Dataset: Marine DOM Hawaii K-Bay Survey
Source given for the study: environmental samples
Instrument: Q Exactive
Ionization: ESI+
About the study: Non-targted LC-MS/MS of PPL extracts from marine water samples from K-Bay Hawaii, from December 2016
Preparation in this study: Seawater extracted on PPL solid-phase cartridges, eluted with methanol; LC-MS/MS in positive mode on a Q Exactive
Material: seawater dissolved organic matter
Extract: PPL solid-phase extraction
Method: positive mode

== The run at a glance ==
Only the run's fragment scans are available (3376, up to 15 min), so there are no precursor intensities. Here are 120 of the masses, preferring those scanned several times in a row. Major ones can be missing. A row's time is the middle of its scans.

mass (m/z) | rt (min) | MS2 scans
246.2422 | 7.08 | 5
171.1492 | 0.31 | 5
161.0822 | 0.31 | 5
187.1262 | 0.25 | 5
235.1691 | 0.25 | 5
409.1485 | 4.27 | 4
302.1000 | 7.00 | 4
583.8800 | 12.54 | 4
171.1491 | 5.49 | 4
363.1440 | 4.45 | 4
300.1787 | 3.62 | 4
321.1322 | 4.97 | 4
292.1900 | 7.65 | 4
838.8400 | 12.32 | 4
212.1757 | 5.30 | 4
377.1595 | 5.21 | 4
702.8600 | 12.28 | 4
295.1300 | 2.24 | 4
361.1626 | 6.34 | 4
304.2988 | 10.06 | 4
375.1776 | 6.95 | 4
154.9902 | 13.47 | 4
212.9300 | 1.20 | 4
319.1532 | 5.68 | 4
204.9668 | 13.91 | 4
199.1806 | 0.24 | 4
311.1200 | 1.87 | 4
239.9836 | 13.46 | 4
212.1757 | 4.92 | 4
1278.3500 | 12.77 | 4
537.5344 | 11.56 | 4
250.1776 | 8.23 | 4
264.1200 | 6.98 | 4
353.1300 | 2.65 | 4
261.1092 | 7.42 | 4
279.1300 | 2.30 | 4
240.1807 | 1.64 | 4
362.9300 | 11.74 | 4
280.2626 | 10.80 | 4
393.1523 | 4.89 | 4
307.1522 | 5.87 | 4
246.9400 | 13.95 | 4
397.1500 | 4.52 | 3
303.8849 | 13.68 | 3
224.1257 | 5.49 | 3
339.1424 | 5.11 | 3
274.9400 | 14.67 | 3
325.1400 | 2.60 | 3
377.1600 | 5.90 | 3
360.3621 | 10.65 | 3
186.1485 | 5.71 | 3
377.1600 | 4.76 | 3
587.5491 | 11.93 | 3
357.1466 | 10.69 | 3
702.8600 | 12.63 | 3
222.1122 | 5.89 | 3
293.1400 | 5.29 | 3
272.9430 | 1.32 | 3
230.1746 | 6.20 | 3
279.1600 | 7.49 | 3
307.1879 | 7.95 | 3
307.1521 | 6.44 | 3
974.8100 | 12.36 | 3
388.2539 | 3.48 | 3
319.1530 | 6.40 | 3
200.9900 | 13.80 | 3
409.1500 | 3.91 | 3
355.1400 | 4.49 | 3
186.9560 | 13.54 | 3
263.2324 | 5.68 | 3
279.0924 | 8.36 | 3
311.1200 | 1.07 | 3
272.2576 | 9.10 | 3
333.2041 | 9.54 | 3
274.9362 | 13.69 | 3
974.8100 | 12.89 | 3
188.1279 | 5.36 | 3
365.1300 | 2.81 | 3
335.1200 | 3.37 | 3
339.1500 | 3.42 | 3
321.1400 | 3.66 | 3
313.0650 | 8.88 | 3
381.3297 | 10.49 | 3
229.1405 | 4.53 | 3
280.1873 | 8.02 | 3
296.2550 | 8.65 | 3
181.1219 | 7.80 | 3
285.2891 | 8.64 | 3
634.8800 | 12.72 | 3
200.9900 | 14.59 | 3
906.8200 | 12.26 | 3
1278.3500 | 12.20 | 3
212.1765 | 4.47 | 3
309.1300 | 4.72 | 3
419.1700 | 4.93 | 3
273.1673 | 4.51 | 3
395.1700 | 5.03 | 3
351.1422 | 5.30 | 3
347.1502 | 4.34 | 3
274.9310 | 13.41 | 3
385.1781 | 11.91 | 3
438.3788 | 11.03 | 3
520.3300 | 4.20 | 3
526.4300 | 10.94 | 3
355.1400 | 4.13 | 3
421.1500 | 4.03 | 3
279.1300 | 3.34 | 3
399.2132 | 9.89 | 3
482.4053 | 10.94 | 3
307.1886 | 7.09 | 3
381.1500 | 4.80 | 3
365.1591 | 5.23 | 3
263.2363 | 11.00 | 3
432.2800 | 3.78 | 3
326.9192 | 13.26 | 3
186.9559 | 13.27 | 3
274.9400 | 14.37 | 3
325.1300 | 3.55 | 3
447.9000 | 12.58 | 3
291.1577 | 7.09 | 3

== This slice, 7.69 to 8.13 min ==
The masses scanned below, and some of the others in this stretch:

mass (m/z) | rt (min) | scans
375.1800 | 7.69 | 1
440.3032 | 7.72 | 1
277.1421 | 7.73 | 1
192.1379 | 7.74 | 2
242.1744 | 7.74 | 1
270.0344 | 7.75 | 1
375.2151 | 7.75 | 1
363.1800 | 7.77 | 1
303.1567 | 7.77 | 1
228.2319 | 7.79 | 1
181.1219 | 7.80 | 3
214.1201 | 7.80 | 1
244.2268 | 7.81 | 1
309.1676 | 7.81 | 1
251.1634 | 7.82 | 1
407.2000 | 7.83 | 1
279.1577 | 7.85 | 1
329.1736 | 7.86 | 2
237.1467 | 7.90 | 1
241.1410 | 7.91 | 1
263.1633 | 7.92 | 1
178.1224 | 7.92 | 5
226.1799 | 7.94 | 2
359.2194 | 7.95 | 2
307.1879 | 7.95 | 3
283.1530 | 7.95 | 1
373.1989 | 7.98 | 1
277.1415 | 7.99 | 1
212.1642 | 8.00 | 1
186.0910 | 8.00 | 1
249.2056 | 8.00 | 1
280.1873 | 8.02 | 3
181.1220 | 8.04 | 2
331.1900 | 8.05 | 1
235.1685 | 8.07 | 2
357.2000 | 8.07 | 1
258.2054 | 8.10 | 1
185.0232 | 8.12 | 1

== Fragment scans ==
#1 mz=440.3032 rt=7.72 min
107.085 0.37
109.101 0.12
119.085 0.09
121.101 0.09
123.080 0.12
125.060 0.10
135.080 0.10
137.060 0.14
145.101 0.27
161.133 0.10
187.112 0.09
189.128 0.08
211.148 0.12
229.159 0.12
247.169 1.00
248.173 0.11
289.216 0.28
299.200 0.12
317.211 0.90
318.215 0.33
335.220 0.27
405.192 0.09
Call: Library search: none. No formula scored well. Small ions: 161.133 C12H17+, 145.101 C11H13+, 125.060 C7H9O2+, 121.101 C9H13+, 119.085 C9H11+, 109.101 C8H13+, 107.085 C8H11+.

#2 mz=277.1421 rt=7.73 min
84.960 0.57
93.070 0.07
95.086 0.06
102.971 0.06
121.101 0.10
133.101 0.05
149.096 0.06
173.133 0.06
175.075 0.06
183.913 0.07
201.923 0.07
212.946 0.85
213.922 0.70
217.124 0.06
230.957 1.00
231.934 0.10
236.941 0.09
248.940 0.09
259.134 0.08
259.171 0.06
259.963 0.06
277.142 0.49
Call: Best ion formula, uncertain: C16H21O4+. A better scan would help confirm this. Much of the strong signal is not assigned to this ion.

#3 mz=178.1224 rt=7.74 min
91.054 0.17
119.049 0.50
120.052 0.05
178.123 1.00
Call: Ion formula C11H16NO+; adduct and structure open.
Fragment ions: 91.054 = C7H7+ (loss of C4H9NO); 119.049 = C8H7O+ (loss of C3H9N); 178.123 = precursor

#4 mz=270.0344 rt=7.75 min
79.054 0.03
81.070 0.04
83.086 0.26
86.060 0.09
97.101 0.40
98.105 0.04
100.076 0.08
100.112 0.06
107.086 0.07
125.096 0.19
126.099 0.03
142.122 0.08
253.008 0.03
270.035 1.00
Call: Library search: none. Formula candidates: C12H13ClNO2S+, score 0.85. Top candidate: [M+H]+ of C12H12ClNO2S. Assuming C12H13ClNO2S+: assigned product ions: 253.008 C12H10ClO2S+, 107.086 C8H11+, 100.076 C5H10NO+, 86.060 C4H8NO+, 83.086 C6H11+, 81.070 C6H9+, 79.054 C6H7+.

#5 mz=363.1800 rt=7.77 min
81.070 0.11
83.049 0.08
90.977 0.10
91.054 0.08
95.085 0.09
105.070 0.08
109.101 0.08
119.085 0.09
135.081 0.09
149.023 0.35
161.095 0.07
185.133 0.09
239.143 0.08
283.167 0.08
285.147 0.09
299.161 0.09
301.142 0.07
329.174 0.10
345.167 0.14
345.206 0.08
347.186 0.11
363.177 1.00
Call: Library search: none. No formula scored well. Small ions: 135.081 C9H11O+, 119.085 C9H11+, 109.101 C8H13+, 105.070 C8H9+, 95.085 C7H11+, 91.054 C7H7+, 83.049 C5H7O+, 81.070 C6H9+. Commonly read as 91.054 (benzyl or tropylium), though other structures fit.

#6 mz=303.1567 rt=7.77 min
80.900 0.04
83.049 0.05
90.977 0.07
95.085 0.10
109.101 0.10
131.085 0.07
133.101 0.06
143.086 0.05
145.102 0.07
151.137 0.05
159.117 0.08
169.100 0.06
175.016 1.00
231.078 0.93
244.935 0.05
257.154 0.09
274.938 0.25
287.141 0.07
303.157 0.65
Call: Best ion formula, uncertain: C16H24NaO4+. A better scan would help confirm this. Much of the strong signal is not assigned to this ion.

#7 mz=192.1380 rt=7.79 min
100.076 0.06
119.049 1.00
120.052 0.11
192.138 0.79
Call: Ion formula C12H18NO+; adduct and structure open. Likely class: Benzene and substituted derivatives.
Fragment ions: 100.076 = C5H10NO+ (loss of C7H8); 119.049 = C8H7O+ (loss of C4H11N); 192.138 = precursor

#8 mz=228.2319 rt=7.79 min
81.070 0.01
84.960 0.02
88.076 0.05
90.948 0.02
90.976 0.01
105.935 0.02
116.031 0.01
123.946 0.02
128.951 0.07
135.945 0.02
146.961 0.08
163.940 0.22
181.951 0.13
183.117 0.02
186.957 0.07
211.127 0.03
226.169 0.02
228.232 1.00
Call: Reads as inorganic or metal-containing ion.

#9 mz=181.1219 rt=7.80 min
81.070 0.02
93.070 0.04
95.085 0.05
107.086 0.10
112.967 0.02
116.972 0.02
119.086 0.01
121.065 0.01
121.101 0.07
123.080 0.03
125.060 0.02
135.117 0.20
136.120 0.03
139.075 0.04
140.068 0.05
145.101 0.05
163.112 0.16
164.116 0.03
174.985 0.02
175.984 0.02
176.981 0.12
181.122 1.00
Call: [M+H]+ of C11H16O2, probably Dihydroactinidiolide, CC1(C)CCCC2(C)OC(=O)C=C12.
Fragment ions: 81.070 = C6H9+ (loss of C5H8O2); 93.070 = C7H9+ (loss of C4H8O2); 95.085 = C7H11+ (loss of C4H6O2); 107.086 = C8H11+ (loss of C3H6O2); 119.086 = C9H11+ (loss of C2H6O2); 121.065 = C8H9O+ (loss of C3H8O); 121.101 = C9H13+ (loss of C2H4O2); 123.080 = C8H11O+ (loss of C3H6O); 125.060 = C7H9O2+ (loss of C4H8); 135.117 = C10H15+ (loss of CH2O2); 139.075 = C8H11O2+ (loss of C3H6); 145.101 = C11H13+ (loss of 2 H2O); 163.112 = C11H15O+ (loss of H2O); 181.122 = precursor
Candidates for C11H16O2 [M+H]+, with the chance of each: Dihydroactinidiolide, CC1(C)CCCC2(C)OC(=O)C=C12: 84%; something else: 16%

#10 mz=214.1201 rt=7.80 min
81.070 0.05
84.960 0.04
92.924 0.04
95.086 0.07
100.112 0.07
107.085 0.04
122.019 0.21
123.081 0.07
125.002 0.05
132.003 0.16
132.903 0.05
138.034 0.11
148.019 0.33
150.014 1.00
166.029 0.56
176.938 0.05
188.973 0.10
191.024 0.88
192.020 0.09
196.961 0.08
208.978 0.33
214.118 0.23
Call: Ion formula C12H17NNaO+; adduct and structure open. Another ion of the same compound would help confirm this. Much of the strong signal is not assigned to this ion.

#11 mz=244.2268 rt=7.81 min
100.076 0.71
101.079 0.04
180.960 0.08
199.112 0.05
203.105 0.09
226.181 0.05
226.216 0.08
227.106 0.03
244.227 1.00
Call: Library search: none. Formula candidates: C14H30NO2+, score 0.77. Top candidate: [M+H]+ of C14H29NO2. Assuming C14H30NO2+: fragment formulas: 226.216 C14H28NO+, 100.076 C5H10NO+. Losses from the precursor: H2O to 226.216.

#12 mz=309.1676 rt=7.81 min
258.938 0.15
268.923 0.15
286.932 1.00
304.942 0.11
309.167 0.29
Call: Best ion formula, uncertain: C17H25O5+. A better scan would help confirm this. Much of the strong signal is not assigned to this ion.

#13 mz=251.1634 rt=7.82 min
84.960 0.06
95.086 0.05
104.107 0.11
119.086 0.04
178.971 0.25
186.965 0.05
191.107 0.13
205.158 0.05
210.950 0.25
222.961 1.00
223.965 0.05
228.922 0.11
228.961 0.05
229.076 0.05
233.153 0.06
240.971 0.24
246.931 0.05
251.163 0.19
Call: Ion formula C15H23O3+; adduct and structure open. A better scan would help confirm this. Much of the strong signal is not assigned to this ion.

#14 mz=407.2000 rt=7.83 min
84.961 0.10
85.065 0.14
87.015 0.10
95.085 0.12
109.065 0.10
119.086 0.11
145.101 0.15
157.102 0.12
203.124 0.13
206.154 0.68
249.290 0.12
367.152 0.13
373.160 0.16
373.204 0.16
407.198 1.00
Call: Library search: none. No formula scored well. Small ions: 157.102 C12H13+, 145.101 C11H13+, 119.086 C9H11+, 109.065 C7H9O+, 95.085 C7H11+, 85.065 C5H9O+.

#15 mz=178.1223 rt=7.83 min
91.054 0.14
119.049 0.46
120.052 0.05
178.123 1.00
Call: Ion formula C11H16NO+; adduct and structure open.
Fragment ions: 91.054 = C7H7+ (loss of C4H9NO); 119.049 = C8H7O+ (loss of C3H9N); 178.123 = precursor

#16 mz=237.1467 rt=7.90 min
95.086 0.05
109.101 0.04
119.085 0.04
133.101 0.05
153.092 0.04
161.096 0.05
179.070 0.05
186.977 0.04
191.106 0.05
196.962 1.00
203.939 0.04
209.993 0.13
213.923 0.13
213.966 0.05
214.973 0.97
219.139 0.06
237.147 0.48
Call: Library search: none. No formula scored well. Small ions: 133.101 C10H13+, 95.086 C7H11+.

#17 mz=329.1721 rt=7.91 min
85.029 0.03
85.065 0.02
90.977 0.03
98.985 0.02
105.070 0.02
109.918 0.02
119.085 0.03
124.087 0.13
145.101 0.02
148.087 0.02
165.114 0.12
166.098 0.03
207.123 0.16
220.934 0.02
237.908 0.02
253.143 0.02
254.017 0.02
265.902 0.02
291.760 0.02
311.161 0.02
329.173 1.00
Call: Ion formula C18H26NaO4+; adduct and structure open. Another ion of the same compound would help confirm this.

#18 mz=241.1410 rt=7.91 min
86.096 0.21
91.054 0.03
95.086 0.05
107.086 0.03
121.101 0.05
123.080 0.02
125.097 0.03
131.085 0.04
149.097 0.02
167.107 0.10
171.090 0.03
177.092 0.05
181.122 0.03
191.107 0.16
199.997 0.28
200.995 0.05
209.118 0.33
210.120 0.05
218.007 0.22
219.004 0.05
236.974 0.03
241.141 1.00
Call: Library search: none. No formula scored well. Small ions: 86.096 C5H12N+. Commonly read as 86.096 (leucine or isoleucine immonium), though other structures fit.

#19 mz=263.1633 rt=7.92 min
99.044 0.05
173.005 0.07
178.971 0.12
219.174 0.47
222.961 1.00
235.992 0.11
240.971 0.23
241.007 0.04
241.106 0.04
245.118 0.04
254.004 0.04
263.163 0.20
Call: Ion formula C16H23O3+; adduct and structure open. A better scan would help confirm this. Much of the strong signal is not assigned to this ion.

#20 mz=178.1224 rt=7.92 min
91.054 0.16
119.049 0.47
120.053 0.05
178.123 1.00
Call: Ion formula C11H16NO+; adduct and structure open.
Fragment ions: 91.054 = C7H7+ (loss of C4H9NO); 119.049 = C8H7O+ (loss of C3H9N); 178.123 = precursor

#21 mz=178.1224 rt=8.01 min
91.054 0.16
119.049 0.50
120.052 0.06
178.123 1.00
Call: Ion formula C11H16NO+; adduct and structure open.
Fragment ions: 91.054 = C7H7+ (loss of C4H9NO); 119.049 = C8H7O+ (loss of C3H9N); 178.123 = precursor

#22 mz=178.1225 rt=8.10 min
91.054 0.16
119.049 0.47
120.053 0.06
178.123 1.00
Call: Ion formula C11H16NO+; adduct and structure open.
Fragment ions: 91.054 = C7H7+ (loss of C4H9NO); 119.049 = C8H7O+ (loss of C3H9N); 178.123 = precursor

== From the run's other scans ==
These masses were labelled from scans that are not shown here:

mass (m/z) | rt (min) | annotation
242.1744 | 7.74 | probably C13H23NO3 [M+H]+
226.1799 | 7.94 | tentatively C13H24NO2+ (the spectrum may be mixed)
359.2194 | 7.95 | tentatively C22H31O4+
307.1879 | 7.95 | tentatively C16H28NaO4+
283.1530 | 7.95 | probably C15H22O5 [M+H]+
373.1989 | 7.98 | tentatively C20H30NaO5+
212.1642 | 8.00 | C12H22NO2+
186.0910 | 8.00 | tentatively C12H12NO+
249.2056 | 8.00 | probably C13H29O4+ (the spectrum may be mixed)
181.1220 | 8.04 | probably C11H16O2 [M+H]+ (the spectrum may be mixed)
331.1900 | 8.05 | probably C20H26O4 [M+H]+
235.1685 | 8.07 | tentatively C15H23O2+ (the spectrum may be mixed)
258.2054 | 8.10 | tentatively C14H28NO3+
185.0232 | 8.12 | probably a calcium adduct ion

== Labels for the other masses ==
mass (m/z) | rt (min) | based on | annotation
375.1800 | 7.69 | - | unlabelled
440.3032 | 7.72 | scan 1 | unlabelled
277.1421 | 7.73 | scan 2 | tentatively C16H21O4+ (the spectrum may be mixed)
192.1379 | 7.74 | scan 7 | C12H18NO+
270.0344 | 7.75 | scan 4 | unlabelled
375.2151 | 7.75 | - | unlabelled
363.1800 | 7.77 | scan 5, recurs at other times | unlabelled (perhaps background, or a peak's tail)
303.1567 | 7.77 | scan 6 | tentatively C16H24NaO4+ (the spectrum may be mixed)
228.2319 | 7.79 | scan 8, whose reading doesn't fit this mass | unlabelled
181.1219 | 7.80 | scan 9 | likely Dihydroactinidiolide, C11H16O2 [M+H]+
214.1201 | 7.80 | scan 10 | probably C12H17NNaO+ (the spectrum may be mixed)
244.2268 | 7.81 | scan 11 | unlabelled
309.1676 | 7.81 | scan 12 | tentatively C17H25O5+ (the spectrum may be mixed)
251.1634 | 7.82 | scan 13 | probably C15H23O3+ (the spectrum may be mixed)
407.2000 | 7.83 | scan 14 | unlabelled
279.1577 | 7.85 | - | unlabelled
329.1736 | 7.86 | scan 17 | probably C18H26NaO4+
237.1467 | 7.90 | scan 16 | unlabelled
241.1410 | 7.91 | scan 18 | unlabelled
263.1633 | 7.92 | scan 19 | probably C16H23O3+ (the spectrum may be mixed)
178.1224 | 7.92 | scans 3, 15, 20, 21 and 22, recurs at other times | C11H16NO+ (perhaps background, or a peak's tail)
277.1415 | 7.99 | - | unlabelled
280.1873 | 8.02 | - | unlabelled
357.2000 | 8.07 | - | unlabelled